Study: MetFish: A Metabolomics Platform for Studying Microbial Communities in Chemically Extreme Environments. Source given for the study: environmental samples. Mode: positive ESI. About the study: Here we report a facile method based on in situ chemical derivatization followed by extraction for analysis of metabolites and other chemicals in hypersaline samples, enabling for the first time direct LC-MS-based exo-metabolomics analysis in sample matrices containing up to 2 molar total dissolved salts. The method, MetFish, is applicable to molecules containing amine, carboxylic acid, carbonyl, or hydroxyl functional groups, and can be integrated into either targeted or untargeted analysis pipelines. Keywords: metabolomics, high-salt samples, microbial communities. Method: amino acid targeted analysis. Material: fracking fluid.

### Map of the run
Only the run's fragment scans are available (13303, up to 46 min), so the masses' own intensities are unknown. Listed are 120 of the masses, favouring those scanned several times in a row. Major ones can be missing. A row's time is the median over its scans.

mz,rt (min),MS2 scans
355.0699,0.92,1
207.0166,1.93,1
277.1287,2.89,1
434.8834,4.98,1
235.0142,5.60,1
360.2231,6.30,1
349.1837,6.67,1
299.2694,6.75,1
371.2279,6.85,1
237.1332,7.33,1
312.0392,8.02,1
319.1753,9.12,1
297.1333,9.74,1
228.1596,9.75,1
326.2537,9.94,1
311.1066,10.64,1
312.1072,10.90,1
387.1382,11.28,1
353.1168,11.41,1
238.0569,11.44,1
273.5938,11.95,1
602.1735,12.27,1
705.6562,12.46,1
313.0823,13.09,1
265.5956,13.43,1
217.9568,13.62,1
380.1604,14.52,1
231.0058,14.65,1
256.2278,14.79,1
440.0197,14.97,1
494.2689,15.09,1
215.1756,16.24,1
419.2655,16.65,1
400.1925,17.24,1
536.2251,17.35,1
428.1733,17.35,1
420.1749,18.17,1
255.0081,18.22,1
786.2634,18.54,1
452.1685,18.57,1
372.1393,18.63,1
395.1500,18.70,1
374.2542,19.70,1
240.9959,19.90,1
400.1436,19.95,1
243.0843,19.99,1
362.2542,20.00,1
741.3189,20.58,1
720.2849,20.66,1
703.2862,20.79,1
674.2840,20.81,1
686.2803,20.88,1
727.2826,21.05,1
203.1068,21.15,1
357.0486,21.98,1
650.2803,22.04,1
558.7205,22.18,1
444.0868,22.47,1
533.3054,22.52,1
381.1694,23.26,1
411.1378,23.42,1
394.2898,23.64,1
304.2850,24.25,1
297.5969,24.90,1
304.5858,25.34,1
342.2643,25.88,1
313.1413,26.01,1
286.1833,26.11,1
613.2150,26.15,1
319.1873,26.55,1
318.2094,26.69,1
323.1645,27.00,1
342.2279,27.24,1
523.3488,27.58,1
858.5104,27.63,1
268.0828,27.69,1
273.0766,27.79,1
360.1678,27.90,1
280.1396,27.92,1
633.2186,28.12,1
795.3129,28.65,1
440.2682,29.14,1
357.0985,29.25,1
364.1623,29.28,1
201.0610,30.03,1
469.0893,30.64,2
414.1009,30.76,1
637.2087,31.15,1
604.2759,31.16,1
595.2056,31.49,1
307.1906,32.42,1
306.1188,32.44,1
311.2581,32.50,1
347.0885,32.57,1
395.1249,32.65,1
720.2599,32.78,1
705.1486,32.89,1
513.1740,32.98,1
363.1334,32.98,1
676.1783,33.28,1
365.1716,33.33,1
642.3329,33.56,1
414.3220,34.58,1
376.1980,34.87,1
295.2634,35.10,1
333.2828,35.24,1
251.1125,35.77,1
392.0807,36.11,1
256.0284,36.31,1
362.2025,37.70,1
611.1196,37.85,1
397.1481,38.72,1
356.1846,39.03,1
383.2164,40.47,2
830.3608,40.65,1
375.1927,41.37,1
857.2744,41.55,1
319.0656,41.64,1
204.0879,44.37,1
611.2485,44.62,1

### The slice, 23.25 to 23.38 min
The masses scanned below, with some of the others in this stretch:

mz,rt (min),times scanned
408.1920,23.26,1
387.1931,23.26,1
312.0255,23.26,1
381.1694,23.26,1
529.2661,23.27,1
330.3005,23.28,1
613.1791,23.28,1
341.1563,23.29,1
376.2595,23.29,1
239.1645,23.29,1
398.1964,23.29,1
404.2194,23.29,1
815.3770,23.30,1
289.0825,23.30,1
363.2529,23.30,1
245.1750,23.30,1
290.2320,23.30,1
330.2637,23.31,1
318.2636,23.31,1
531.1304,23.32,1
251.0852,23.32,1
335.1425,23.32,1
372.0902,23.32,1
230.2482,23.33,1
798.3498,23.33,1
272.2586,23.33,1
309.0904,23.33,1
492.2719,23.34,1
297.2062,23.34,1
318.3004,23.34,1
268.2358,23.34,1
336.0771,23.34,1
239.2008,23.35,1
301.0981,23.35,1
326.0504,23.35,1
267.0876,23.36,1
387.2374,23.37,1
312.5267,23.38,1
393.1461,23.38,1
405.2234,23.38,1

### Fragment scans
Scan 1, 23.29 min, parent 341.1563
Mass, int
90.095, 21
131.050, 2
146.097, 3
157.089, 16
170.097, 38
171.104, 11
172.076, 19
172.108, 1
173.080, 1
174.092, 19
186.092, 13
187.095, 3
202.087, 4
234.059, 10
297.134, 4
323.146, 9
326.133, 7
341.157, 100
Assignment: Neutral losses: H2O to 323.146.

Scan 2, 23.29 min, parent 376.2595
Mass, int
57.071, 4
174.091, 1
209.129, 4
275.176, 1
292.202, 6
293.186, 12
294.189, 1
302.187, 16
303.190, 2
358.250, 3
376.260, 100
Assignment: [M+H]+ of C21H33N3O3, probably CC(C)(C)C(=O)Nc1cc(NC(=O)C(C)(C)C)cc(NC(=O)C(C)(C)C)c1. Class: Benzene and substituted derivatives.
Chance of each structure for C21H33N3O3 [M+H]+:
  CC(C)(C)C(=O)Nc1cc(NC(=O)C(C)(C)C)cc(NC(=O)C(C)(C)C)c1 76%
  something else 24%
Fragment ions:
  376.260 C21H34N3O3+ (precursor)
  358.250 C21H32N3O2+
  302.187 C17H24N3O2+
  292.202 C16H26N3O2+ (piece *Nc1cc(NC(=O)C(C)(C)C)cc(NC(=O)C(C)(C)C)c1)
  275.176 C16H23N2O2+ (piece *c1cc(NC(=O)C(C)(C)C)cc(NC(=O)C(C)(C)C)c1)
  209.129 C11H17N2O2+
  57.071 C4H9+ (piece *C(C)(C)C)

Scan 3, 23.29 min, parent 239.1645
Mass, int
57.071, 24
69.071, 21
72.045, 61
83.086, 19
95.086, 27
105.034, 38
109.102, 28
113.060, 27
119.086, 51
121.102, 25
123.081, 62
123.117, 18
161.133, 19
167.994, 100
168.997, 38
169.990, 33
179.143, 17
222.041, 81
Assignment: Likely formula C14H22O3 ([M+H]+, ion C14H23O3+).
Fragment ions:
  179.143 C12H19O+
  161.133 C12H17+
  123.117 C9H15+
  123.081 C8H11O+
  121.102 C9H13+
  119.086 C9H11+
  113.060 C6H9O2+
  109.102 C8H13+
  105.034 C7H5O+
  95.086 C7H11+
  83.086 C6H11+
  69.071 C5H9+
  57.071 C4H9+

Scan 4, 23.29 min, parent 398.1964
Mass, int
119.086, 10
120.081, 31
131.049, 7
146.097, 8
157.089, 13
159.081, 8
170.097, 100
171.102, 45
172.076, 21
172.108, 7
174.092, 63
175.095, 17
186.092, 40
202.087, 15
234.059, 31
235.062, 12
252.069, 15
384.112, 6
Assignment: Ion formula probably C23H28NO5+.
Fragment ions:
  202.087 C12H12NO2+
  186.092 C12H12NO+
  172.076 C11H10NO+
  159.081 C11H11O+
  157.089 C11H11N+•
  146.097 C10H12N+
  131.049 C9H7O+
  120.081 C8H10N+
  119.086 C9H11+

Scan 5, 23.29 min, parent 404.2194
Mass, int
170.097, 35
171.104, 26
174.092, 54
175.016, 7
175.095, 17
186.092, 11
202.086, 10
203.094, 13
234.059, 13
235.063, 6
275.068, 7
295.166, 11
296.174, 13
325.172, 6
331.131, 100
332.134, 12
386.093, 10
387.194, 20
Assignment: Neutral losses: NH3 to 387.194.

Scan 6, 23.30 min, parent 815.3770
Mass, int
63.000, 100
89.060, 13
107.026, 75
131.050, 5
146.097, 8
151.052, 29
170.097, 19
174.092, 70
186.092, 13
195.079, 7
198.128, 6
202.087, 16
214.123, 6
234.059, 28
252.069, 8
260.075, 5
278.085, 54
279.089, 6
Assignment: By mass alone: 146.097 C10H12N+, 89.060 C4H9O2+.

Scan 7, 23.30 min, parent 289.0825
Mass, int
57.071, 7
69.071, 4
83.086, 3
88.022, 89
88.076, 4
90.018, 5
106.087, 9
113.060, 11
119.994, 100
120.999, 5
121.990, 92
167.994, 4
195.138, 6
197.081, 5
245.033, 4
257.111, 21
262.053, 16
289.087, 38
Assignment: By mass alone: 113.060 C6H9O2+, 106.087 C4H12NO2+, 57.071 C4H9+.

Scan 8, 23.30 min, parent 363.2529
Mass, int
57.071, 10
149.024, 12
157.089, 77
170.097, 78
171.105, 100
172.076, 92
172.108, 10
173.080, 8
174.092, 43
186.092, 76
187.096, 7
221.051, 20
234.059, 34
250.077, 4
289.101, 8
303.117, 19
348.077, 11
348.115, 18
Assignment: By mass alone: 57.071 C4H9+.

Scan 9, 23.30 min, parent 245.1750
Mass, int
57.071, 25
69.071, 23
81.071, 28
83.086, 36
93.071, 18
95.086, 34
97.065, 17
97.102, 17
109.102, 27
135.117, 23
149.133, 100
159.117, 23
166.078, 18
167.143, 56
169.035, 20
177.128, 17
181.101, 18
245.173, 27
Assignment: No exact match. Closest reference: Dodecanedioic acid, O=C(O)CCCCCCCCCCC(=O)O ([M+H]+ 231.1591), shifted by +14.0157 (+CH2). Formula C13H24O4, [M+H]+. The scaffold is a hypothesis.
Fragment ions:
  177.128 C12H17O+
  167.143 C11H19O+
  159.117 C12H15+
  149.133 C11H17+
  135.117 C10H15+
  109.102 C8H13+
  97.102 C7H13+
  97.065 C6H9O+
  95.086 C7H11+
  93.071 C7H9+
  83.086 C6H11+
  81.071 C6H9+
  69.071 C5H9+
  57.071 C4H9+

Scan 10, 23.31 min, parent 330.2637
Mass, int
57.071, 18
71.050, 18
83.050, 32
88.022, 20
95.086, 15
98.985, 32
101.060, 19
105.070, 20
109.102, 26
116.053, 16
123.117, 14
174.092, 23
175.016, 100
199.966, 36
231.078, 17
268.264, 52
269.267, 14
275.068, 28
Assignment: Ion formula probably C18H36NO4+.

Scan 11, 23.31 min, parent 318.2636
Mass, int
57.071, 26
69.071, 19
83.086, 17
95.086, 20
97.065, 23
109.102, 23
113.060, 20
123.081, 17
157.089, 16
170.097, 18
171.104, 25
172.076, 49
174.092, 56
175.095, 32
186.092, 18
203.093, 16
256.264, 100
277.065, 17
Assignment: By mass alone: 113.060 C6H9O2+, 109.102 C8H13+, 97.065 C6H9O+, 95.086 C7H11+, 83.086 C6H11+, 69.071 C5H9+, 57.071 C4H9+. Formula candidates: C17H36NO4+ 0.45.

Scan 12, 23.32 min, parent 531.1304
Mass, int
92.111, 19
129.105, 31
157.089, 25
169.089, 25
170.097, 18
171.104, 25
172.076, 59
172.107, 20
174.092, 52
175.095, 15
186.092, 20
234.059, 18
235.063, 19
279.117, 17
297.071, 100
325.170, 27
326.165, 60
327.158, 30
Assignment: Unassigned.

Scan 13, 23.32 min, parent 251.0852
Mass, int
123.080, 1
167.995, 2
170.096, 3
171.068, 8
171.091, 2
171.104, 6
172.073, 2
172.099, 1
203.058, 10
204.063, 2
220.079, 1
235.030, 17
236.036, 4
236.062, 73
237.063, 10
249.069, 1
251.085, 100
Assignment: [M+H]+ of C12H14N2O2S: Dansylamide, CN(C)c1cccc2c(S(N)(=O)=O)cccc12, or an isomer much like it. Class: Naphthalenes.
Chance of each structure for C12H14N2O2S [M+H]+:
  Dansylamide, CN(C)c1cccc2c(S(N)(=O)=O)cccc12 46%
  something else 54%
Fragment ions:
  251.085 C12H15N2O2S+ (precursor)
  236.062 C11H12N2O2S+•
  171.068 C11H9NO+•

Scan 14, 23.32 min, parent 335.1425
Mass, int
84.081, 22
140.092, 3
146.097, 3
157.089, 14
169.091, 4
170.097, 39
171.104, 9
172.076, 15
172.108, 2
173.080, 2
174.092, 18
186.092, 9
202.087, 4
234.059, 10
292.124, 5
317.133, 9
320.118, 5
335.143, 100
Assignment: Tentatively 1-[5-(dimethylamino)naphthalen-1-yl]sulfonylpiperidin-3-ol, CN(C)c1cccc2c(S(=O)(=O)N3CCCC(O)C3)cccc12 or a related isomer (C17H22N2O3S, [M+H]+).
Chance of each structure for C17H22N2O3S [M+H]+:
  1-[5-(dimethylamino)naphthalen-1-yl]sulfonylpiperidin-3-ol, CN(C)c1cccc2c(S(=O)(=O)N3CCCC(O)C3)cccc12 41%
  1-[5-(dimethylamino)naphthalen-1-yl]sulfonylpiperidin-4-ol, CN(C)c1cccc2c(S(=O)(=O)N3CCC(O)CC3)cccc12 17%
  CN(C)c1cccc2c(S(=O)(=O)N3CCCC3CO)cccc12 4%
  something else 38%
Fragment ions:
  335.143 C17H23N2O3S+ (precursor)
  317.133 C17H21N2O2S+
  234.059 C12H12NO2S+
  202.087 C12H12NO2+
  186.092 C12H12NO+
  172.076 C11H10NO+
  157.089 C11H11N+•
  146.097 C10H12N+
  84.081 C5H10N+

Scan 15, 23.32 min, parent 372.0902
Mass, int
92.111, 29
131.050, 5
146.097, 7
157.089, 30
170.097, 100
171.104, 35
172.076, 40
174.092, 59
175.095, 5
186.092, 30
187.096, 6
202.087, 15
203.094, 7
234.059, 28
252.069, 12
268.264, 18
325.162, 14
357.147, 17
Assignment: Likely formula C19H17NO5S ([M+H]+, ion C19H18NO5S+). Class: Naphthalenes.
Fragment ions:
  234.059 C12H12NO2S+
  202.087 C12H12NO2+
  186.092 C12H12NO+
  172.076 C11H10NO+
  157.089 C11H11N+•
  146.097 C10H12N+
  131.050 C9H7O+

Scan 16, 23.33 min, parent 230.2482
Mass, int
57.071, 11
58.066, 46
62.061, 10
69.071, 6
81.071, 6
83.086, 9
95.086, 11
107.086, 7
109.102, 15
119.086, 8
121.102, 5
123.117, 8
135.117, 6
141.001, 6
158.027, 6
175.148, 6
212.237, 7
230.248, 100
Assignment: Likely formula C14H31NO ([M+H]+, ion C14H32NO+).
Fragment ions:
  230.248 C14H32NO+ (precursor)
  123.117 C9H15+
  109.102 C8H13+
  95.086 C7H11+
  83.086 C6H11+
  81.071 C6H9+
  69.071 C5H9+
  62.061 C2H8NO+
  58.066 C3H8N+
  57.071 C4H9+

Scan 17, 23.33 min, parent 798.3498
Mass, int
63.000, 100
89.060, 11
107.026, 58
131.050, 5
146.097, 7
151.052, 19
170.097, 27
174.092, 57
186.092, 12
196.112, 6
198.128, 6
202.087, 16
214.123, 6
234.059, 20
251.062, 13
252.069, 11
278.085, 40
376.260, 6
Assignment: By mass alone: 146.097 C10H12N+, 89.060 C4H9O2+.

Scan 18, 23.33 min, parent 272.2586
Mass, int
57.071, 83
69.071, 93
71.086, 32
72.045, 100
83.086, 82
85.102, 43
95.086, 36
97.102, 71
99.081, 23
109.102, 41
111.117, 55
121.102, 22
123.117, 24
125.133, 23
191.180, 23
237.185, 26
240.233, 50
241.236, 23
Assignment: Ion formula C16H34NO2+; adduct and structure open.
Fragment ions:
  240.233 C15H30NO+
  191.180 C14H23+
  125.133 C9H17+
  123.117 C9H15+
  121.102 C9H13+
  111.117 C8H15+
  109.102 C8H13+
  99.081 C6H11O+
  97.102 C7H13+
  95.086 C7H11+
  85.102 C6H13+
  83.086 C6H11+
  71.086 C5H11+
  69.071 C5H9+
  57.071 C4H9+

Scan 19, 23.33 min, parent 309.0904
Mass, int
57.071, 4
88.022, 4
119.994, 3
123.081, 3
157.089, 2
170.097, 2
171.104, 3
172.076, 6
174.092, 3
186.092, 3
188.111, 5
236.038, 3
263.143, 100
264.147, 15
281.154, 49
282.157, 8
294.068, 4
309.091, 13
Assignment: Ion formula probably C14H17N2O4S+. Some main peaks are unassigned, so the spectrum may be mixed.

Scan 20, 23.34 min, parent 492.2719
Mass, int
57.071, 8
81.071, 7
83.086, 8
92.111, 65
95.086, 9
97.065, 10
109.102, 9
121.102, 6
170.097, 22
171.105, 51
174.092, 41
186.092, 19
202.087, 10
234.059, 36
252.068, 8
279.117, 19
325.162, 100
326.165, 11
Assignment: By mass alone: 121.102 C9H13+, 109.102 C8H13+, 97.065 C6H9O+, 95.086 C7H11+, 83.086 C6H11+, 81.071 C6H9+, 57.071 C4H9+.

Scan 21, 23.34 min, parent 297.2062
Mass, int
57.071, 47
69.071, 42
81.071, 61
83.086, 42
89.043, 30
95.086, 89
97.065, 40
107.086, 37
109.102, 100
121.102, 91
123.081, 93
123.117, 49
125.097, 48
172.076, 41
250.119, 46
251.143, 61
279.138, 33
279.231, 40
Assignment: Ion formula probably C17H29O4+.
Fragment ions:
  125.097 C8H13O+
  123.117 C9H15+
  123.081 C8H11O+
  121.102 C9H13+
  109.102 C8H13+
  107.086 C8H11+
  97.065 C6H9O+
  95.086 C7H11+
  83.086 C6H11+
  81.071 C6H9+
  69.071 C5H9+
  57.071 C4H9+

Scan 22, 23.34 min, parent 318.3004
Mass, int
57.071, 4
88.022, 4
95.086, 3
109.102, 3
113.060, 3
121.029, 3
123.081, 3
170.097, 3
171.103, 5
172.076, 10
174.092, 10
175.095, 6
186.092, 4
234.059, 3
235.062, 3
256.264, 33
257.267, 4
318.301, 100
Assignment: Ion formula probably C18H40NO3+.

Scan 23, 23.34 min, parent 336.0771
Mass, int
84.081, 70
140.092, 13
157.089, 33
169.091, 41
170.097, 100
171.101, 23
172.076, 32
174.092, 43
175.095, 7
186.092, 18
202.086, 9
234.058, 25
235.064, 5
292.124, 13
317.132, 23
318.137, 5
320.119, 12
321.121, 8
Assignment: By mass alone: 84.081 C5H10N+. Often a marker: 84.081 (lysine or pipecolate immonium); isomers are possible.

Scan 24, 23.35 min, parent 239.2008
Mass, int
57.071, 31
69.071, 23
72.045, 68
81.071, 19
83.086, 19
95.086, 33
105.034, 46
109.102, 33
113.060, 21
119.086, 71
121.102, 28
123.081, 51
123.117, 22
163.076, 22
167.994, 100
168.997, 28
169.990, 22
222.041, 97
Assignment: Likely formula C15H26O2 ([M+H]+, ion C15H27O2+).
Fragment ions:
  123.117 C9H15+
  123.081 C8H11O+
  121.102 C9H13+
  119.086 C9H11+
  113.060 C6H9O2+
  109.102 C8H13+
  95.086 C7H11+
  83.086 C6H11+
  81.071 C6H9+
  69.071 C5H9+
  57.071 C4H9+

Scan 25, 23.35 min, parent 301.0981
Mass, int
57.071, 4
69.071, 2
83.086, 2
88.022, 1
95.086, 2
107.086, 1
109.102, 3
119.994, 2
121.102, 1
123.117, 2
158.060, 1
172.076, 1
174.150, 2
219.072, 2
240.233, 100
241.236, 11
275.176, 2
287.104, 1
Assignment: Ion formula C14H18N2NaO2S+; adduct and structure open. Another ion of the same compound would help confirm this. Some main peaks are unassigned, so the spectrum may be mixed.

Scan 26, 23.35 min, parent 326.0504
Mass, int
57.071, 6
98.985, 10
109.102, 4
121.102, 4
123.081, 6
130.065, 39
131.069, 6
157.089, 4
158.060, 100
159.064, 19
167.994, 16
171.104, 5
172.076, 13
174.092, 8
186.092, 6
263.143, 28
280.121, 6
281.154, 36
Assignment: By mass alone: 130.065 C9H8N+, 123.081 C8H11O+, 57.071 C4H9+. Often a marker: 130.065 (indole methylene); isomers are possible.

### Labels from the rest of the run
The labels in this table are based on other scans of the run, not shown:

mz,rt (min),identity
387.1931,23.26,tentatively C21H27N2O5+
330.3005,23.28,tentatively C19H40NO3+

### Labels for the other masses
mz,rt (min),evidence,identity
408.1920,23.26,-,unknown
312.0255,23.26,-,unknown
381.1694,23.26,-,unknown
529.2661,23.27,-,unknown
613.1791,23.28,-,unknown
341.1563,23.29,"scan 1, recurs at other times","unknown (perhaps background, or a peak's tail)"
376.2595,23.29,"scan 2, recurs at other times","likely CC(C)(C)C(=O)Nc1cc(NC(=O)C(C)(C)C)cc(NC(=O)C(C)(C)C)c1, C21H33N3O3 [M+H]+, usually a lab contaminant (perhaps background, or a peak's tail)"
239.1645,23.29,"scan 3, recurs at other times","probably C14H22O3 [M+H]+ (perhaps background, or a peak's tail)"
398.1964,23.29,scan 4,tentatively C23H28NO5+
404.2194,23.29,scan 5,unknown
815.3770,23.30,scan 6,unknown
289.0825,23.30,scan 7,unknown
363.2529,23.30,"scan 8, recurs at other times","unknown (perhaps background, or a peak's tail)"
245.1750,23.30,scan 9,probably C13H24O4 [M+H]+
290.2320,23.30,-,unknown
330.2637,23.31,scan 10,tentatively C18H36NO4+
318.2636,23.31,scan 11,unknown
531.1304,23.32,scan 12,unknown
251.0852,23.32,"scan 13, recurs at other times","Dansylamide or an isomer, C12H14N2O2S [M+H]+ (perhaps background, or a peak's tail)"
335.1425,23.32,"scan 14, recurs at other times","tentatively 1-[5-(dimethylamino)naphthalen-1-yl]sulfonylpiperidin-3-ol or an isomer, C17H22N2O3S [M+H]+ (perhaps background, or a peak's tail)"
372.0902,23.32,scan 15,probably C19H17NO5S [M+H]+
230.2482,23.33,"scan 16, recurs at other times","probably C14H31NO [M+H]+ (perhaps background, or a peak's tail)"
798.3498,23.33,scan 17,unknown
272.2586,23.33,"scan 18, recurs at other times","C16H34NO2+ (perhaps background, or a peak's tail)"
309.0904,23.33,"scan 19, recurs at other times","tentatively C14H17N2O4S+ (the spectrum may be mixed) (perhaps background, or a peak's tail)"
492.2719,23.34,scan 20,unknown
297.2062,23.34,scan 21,tentatively C17H29O4+
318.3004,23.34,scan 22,tentatively C18H40NO3+
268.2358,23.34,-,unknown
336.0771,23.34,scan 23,unknown
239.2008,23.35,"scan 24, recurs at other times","probably C15H26O2 [M+H]+ (perhaps background, or a peak's tail)"
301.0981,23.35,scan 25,probably C14H18N2NaO2S+ (the spectrum may be mixed)
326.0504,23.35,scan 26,unknown
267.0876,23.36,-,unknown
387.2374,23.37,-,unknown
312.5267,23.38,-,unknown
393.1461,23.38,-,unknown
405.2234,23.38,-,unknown